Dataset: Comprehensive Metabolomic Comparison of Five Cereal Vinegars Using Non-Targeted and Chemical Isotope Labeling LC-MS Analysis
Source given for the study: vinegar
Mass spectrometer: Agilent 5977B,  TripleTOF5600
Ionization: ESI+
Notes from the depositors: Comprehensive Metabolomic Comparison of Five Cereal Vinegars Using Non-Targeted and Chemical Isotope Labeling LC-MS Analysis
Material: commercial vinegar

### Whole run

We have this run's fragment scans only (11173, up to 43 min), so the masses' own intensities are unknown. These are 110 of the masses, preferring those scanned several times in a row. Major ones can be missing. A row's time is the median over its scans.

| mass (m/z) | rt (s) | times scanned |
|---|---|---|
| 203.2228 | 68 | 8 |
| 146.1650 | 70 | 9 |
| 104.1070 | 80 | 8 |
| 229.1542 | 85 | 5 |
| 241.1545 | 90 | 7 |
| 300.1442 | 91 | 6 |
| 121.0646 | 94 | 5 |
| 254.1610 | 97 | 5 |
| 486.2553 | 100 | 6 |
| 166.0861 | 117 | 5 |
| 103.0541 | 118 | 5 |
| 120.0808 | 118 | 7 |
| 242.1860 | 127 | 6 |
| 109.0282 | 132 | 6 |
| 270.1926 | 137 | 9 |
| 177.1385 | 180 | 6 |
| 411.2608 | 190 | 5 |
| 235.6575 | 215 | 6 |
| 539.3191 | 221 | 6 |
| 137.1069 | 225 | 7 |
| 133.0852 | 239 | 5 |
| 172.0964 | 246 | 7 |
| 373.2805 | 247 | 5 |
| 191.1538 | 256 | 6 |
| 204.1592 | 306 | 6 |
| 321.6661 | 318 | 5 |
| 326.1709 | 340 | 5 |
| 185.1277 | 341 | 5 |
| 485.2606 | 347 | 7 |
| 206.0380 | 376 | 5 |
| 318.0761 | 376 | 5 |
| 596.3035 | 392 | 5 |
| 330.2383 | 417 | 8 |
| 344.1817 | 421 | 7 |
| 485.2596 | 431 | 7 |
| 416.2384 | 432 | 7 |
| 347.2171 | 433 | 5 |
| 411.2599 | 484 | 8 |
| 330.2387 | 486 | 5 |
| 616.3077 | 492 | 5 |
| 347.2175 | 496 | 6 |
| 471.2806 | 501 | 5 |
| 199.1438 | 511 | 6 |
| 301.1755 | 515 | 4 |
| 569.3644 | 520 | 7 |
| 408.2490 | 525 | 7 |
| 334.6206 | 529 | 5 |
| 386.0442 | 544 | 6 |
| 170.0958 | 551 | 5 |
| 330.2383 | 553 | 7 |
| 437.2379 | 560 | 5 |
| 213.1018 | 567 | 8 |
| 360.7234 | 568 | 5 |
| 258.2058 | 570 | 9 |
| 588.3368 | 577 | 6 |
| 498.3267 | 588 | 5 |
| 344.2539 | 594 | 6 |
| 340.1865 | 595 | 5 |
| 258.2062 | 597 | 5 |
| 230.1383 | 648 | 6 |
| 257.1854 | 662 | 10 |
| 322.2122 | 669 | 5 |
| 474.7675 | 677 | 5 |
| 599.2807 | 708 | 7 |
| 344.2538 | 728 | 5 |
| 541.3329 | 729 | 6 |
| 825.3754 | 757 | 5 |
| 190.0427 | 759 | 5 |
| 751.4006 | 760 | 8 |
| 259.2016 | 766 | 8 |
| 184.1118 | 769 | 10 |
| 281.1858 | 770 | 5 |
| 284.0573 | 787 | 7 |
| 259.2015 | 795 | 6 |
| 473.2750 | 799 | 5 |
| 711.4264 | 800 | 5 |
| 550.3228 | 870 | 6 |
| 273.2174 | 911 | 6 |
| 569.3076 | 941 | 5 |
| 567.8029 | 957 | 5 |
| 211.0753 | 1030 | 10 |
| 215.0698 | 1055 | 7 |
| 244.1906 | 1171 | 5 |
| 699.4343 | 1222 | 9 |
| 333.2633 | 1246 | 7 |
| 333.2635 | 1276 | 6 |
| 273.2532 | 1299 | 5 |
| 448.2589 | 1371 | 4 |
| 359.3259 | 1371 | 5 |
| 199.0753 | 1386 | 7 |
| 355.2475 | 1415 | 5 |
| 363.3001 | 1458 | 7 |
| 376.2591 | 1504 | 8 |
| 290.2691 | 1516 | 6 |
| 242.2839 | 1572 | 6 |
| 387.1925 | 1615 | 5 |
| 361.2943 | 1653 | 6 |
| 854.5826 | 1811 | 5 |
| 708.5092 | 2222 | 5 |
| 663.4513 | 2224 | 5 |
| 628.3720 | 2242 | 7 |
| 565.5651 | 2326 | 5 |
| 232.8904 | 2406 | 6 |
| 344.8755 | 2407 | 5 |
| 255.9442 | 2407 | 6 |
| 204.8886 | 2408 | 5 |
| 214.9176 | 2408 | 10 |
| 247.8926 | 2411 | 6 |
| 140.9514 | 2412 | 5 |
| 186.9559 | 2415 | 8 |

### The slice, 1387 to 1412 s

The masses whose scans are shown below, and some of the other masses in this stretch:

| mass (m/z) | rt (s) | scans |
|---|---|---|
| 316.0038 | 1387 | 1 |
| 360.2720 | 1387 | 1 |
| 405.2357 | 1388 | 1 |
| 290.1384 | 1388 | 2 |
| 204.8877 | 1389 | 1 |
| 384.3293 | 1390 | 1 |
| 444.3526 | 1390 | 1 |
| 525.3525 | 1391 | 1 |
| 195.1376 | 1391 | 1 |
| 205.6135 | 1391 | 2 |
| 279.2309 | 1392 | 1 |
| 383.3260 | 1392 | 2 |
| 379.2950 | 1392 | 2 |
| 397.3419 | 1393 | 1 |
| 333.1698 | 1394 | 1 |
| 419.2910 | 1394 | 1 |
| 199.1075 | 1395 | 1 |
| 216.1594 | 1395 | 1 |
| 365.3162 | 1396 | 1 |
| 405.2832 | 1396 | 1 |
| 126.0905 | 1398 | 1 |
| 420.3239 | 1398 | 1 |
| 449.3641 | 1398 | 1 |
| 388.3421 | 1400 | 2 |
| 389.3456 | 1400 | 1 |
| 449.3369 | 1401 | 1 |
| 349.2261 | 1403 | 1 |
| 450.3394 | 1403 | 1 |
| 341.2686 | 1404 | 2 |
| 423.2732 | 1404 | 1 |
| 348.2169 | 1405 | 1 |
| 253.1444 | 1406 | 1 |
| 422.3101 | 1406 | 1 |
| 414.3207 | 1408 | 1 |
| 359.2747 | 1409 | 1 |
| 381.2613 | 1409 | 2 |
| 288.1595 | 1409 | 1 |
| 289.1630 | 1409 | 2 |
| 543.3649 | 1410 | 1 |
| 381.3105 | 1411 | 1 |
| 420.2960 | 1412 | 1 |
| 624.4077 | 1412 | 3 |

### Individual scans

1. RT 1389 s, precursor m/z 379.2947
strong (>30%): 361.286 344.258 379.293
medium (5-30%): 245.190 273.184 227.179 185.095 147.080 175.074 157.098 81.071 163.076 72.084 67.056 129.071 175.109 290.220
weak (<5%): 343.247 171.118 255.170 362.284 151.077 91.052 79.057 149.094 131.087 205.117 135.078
Likely formula C22H38N2O3 ([M+H]+, ion C22H39N2O3+). Estimated probability 0.87.
Assigned peaks: 81.071 C6H9+; 129.071 C10H9+; 147.080 C10H11O+; 151.077 C9H11O2+; 157.098 C7H13N2O2+; 163.076 C10H11O2+; 171.118 C13H15+; 175.074 C11H11O2+; 175.109 C7H15N2O3+; 185.095 C13H13O+; 245.190 C17H25O+ loss of C5H14N2O2; 255.170 C13H23N2O3+ loss of C9H16; 344.258 C22H34NO2+ loss of H2O + NH3; 361.286 C22H37N2O2+ loss of H2O; 379.293 C22H39N2O3+ precursor

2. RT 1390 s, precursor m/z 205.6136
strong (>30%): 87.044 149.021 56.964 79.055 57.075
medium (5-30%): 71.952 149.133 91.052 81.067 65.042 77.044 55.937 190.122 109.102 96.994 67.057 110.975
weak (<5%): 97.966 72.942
No confident match or formula.

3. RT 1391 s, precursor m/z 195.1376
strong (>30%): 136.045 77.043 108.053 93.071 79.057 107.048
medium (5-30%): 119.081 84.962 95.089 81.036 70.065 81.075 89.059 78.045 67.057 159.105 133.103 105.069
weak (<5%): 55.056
Fragments with one fitting formula: 93.071 C7H9+, 89.059 C4H9O2+.

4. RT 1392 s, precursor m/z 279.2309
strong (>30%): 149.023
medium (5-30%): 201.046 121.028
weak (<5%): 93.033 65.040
Best ion formula, uncertain: C18H31O2+. This spectrum alone may not be enough to confirm it. Much of the strong signal is not assigned to this ion.

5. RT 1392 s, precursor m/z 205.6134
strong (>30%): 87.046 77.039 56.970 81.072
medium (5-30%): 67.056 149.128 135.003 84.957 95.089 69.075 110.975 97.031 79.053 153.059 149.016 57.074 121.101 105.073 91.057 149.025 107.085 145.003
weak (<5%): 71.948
No annotation.

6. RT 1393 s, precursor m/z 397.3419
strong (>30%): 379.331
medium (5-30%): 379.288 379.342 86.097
Best ion formula, uncertain: C23H45N2O3+. Estimated probability 0.85.
Assigned peaks: 86.097 C5H12N+; 379.331 C23H43N2O2+ loss of H2O

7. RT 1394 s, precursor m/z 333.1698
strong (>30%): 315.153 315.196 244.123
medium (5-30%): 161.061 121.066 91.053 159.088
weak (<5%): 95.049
Best ion formula, uncertain: C19H25O5+. This spectrum alone may not be enough to confirm it.

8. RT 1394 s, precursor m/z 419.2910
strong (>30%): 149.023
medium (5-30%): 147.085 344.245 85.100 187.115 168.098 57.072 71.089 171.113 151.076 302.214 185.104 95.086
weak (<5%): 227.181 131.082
Fragments with one fitting formula: 95.086 C7H11+, 85.100 C6H13+. Tentative formulas, best first: C24H39N2O4+, score 0.09.

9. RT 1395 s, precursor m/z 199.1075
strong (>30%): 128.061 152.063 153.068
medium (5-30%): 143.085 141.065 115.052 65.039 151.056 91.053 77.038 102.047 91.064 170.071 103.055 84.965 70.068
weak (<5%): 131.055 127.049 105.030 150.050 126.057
Fragments with one fitting formula: 65.039 C5H5+.

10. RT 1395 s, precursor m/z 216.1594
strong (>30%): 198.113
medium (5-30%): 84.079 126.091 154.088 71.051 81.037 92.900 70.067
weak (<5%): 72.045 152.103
Best ion formula, uncertain: C11H22NO3+. This spectrum alone may not be enough to confirm it. Much of the strong signal is not assigned to this ion.

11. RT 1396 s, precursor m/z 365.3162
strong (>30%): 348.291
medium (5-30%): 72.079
Composition C22H41N2O2+; not identified further. This ion alone may not settle the call. Estimated probability 0.95.
Assigned peaks: 348.291 C22H38NO2+ loss of NH3

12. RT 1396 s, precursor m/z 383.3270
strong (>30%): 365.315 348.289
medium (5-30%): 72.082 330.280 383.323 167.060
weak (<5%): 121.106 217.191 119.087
Likely formula C22H42N2O3 ([M+H]+, ion C22H43N2O3+). Estimated probability 0.86.
Assigned peaks: 72.082 C4H10N+; 330.280 C22H36NO+ loss of 2 H2O + NH3; 348.289 C22H38NO2+ loss of H2O + NH3; 365.315 C22H41N2O2+ loss of H2O; 383.323 C22H43N2O3+ precursor

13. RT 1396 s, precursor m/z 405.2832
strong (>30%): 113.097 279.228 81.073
Best ion formula, uncertain: C21H41O7+.

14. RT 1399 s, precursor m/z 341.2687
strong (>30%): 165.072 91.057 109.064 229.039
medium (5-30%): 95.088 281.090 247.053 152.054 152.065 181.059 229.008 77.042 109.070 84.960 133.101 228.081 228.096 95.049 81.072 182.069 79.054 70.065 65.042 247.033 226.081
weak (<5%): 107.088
Fragments with one fitting formula: 133.101 C10H13+, 79.054 C6H7+, 70.065 C4H8N+.

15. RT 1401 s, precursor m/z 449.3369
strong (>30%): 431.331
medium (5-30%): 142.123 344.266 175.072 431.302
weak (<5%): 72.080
Best ion formula, uncertain: C26H45N2O4+.

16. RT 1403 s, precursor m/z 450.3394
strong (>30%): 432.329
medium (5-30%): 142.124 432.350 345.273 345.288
Precursor loses H2O to 432.329. Tentative formulas, best first: C27H48NO2S+, score 0.70. Top candidate: [M+H]+ of C27H47NO2S. If C27H48NO2S+: peaks explained: 432.329 C27H46NOS+, 142.124 C8H16NO+.

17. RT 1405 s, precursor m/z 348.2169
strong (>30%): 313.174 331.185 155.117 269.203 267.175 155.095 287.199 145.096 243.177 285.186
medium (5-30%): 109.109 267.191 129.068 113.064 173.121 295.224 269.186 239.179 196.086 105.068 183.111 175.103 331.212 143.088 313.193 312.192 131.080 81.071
Composition C20H30NO4+; not identified further. Much of the strong signal is not assigned to this ion.

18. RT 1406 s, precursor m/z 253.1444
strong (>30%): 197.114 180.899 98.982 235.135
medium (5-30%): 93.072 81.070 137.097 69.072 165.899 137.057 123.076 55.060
Precursor loses H2O to 235.135. Fragments with one fitting formula: 137.097 C9H13O+, 81.070 C6H9+.

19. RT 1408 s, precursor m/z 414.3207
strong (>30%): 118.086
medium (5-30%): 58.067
Likely formula C23H43NO5 ([M+H]+, ion C23H44NO5+). Estimated probability 0.78.
Assigned peaks: 118.086 C5H12NO2+
Ranked candidates for C23H43NO5 [M+H]+: 18-[[(1S)-1-carboxybutyl]amino]-18-oxooctadecanoic acid, CCCC(NC(=O)CCCCCCCCCCCCCCCCC(=O)O)C(=O)O, p=15%; CC(C)C(NC(=O)CCCCCCCCCCCCCCCCC(=O)O)C(=O)O (in silico), p=3%; something else, p=82%

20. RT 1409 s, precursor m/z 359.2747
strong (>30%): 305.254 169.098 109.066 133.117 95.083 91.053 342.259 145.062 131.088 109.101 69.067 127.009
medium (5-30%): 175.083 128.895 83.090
Fragments with one fitting formula: 109.101 C8H13+, 109.066 C7H9O+.

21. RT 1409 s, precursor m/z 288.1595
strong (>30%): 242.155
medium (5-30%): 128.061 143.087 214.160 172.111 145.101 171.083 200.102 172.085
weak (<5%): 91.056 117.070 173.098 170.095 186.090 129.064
Likely formula C17H21NO3 ([M+H]+, ion C17H22NO3+). Estimated probability 0.94. Likely class: Carboxylic acids and derivatives.
Assigned peaks: 117.070 C9H9+ loss of C8H13NO3; 128.061 C10H8+•; 143.087 C11H11+ loss of C6H11NO3; 145.101 C11H13+ loss of C6H9NO3; 214.160 C15H20N+ loss of C2H2O3; 242.155 C16H20NO+ loss of CH2O2

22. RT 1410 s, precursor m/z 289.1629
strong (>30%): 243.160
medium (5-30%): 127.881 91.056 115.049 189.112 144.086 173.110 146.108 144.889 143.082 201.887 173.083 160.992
Composition C17H22NO3+; not identified further. The selected precursor is its M+1 isotope peak.

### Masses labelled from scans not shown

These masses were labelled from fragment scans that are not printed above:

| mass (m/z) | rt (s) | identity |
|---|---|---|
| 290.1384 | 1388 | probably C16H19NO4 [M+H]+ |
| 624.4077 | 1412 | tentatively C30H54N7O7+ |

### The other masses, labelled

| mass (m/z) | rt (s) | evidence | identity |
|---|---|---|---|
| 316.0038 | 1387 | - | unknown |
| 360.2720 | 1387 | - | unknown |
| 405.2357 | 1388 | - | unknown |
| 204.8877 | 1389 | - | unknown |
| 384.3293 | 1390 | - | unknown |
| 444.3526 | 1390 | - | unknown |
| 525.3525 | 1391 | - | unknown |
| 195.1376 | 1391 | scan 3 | unknown |
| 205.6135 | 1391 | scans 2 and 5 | unknown |
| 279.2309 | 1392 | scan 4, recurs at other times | tentatively C18H31O2+ (the spectrum may be mixed) (perhaps background, or a peak's tail) |
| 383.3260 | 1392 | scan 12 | probably C22H42N2O3 [M+H]+ |
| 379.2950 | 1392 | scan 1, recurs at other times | probably C22H38N2O3 [M+H]+ (perhaps background, or a peak's tail) |
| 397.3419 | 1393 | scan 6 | tentatively C23H45N2O3+ |
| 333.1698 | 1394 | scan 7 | tentatively C19H25O5+ |
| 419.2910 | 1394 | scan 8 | unknown |
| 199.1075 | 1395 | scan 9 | unknown |
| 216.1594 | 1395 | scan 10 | tentatively C11H22NO3+ (the spectrum may be mixed) |
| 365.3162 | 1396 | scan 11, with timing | probably [M+H-H2O]+ of the molecule that gives 383.3260 (C22H42N2O3) |
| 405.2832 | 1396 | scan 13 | tentatively C21H41O7+ |
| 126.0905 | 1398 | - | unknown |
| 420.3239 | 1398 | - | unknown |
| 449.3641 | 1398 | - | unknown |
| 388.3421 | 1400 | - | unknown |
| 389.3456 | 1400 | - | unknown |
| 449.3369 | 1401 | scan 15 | tentatively C26H45N2O4+ |
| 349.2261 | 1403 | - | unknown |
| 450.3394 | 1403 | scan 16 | unknown |
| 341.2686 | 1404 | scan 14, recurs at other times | unknown (perhaps background, or a peak's tail) |
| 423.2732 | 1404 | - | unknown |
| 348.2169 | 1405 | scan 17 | probably C20H30NO4+ (the spectrum may be mixed) |
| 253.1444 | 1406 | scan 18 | unknown |
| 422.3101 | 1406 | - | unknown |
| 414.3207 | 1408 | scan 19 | probably C23H43NO5 [M+H]+ |
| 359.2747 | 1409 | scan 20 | unknown |
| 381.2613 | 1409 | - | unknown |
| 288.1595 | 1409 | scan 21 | probably C17H21NO3 [M+H]+ |
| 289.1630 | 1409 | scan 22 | perhaps an isotope peak of C17H22NO3+ |
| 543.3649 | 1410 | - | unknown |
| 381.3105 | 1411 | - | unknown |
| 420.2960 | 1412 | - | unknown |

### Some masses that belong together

- At 1392 s, 2 masses probably come from one molecule, C22H42N2O3: 383.3260 [M+H]+ and 365.3162 [M+H-H2O]+.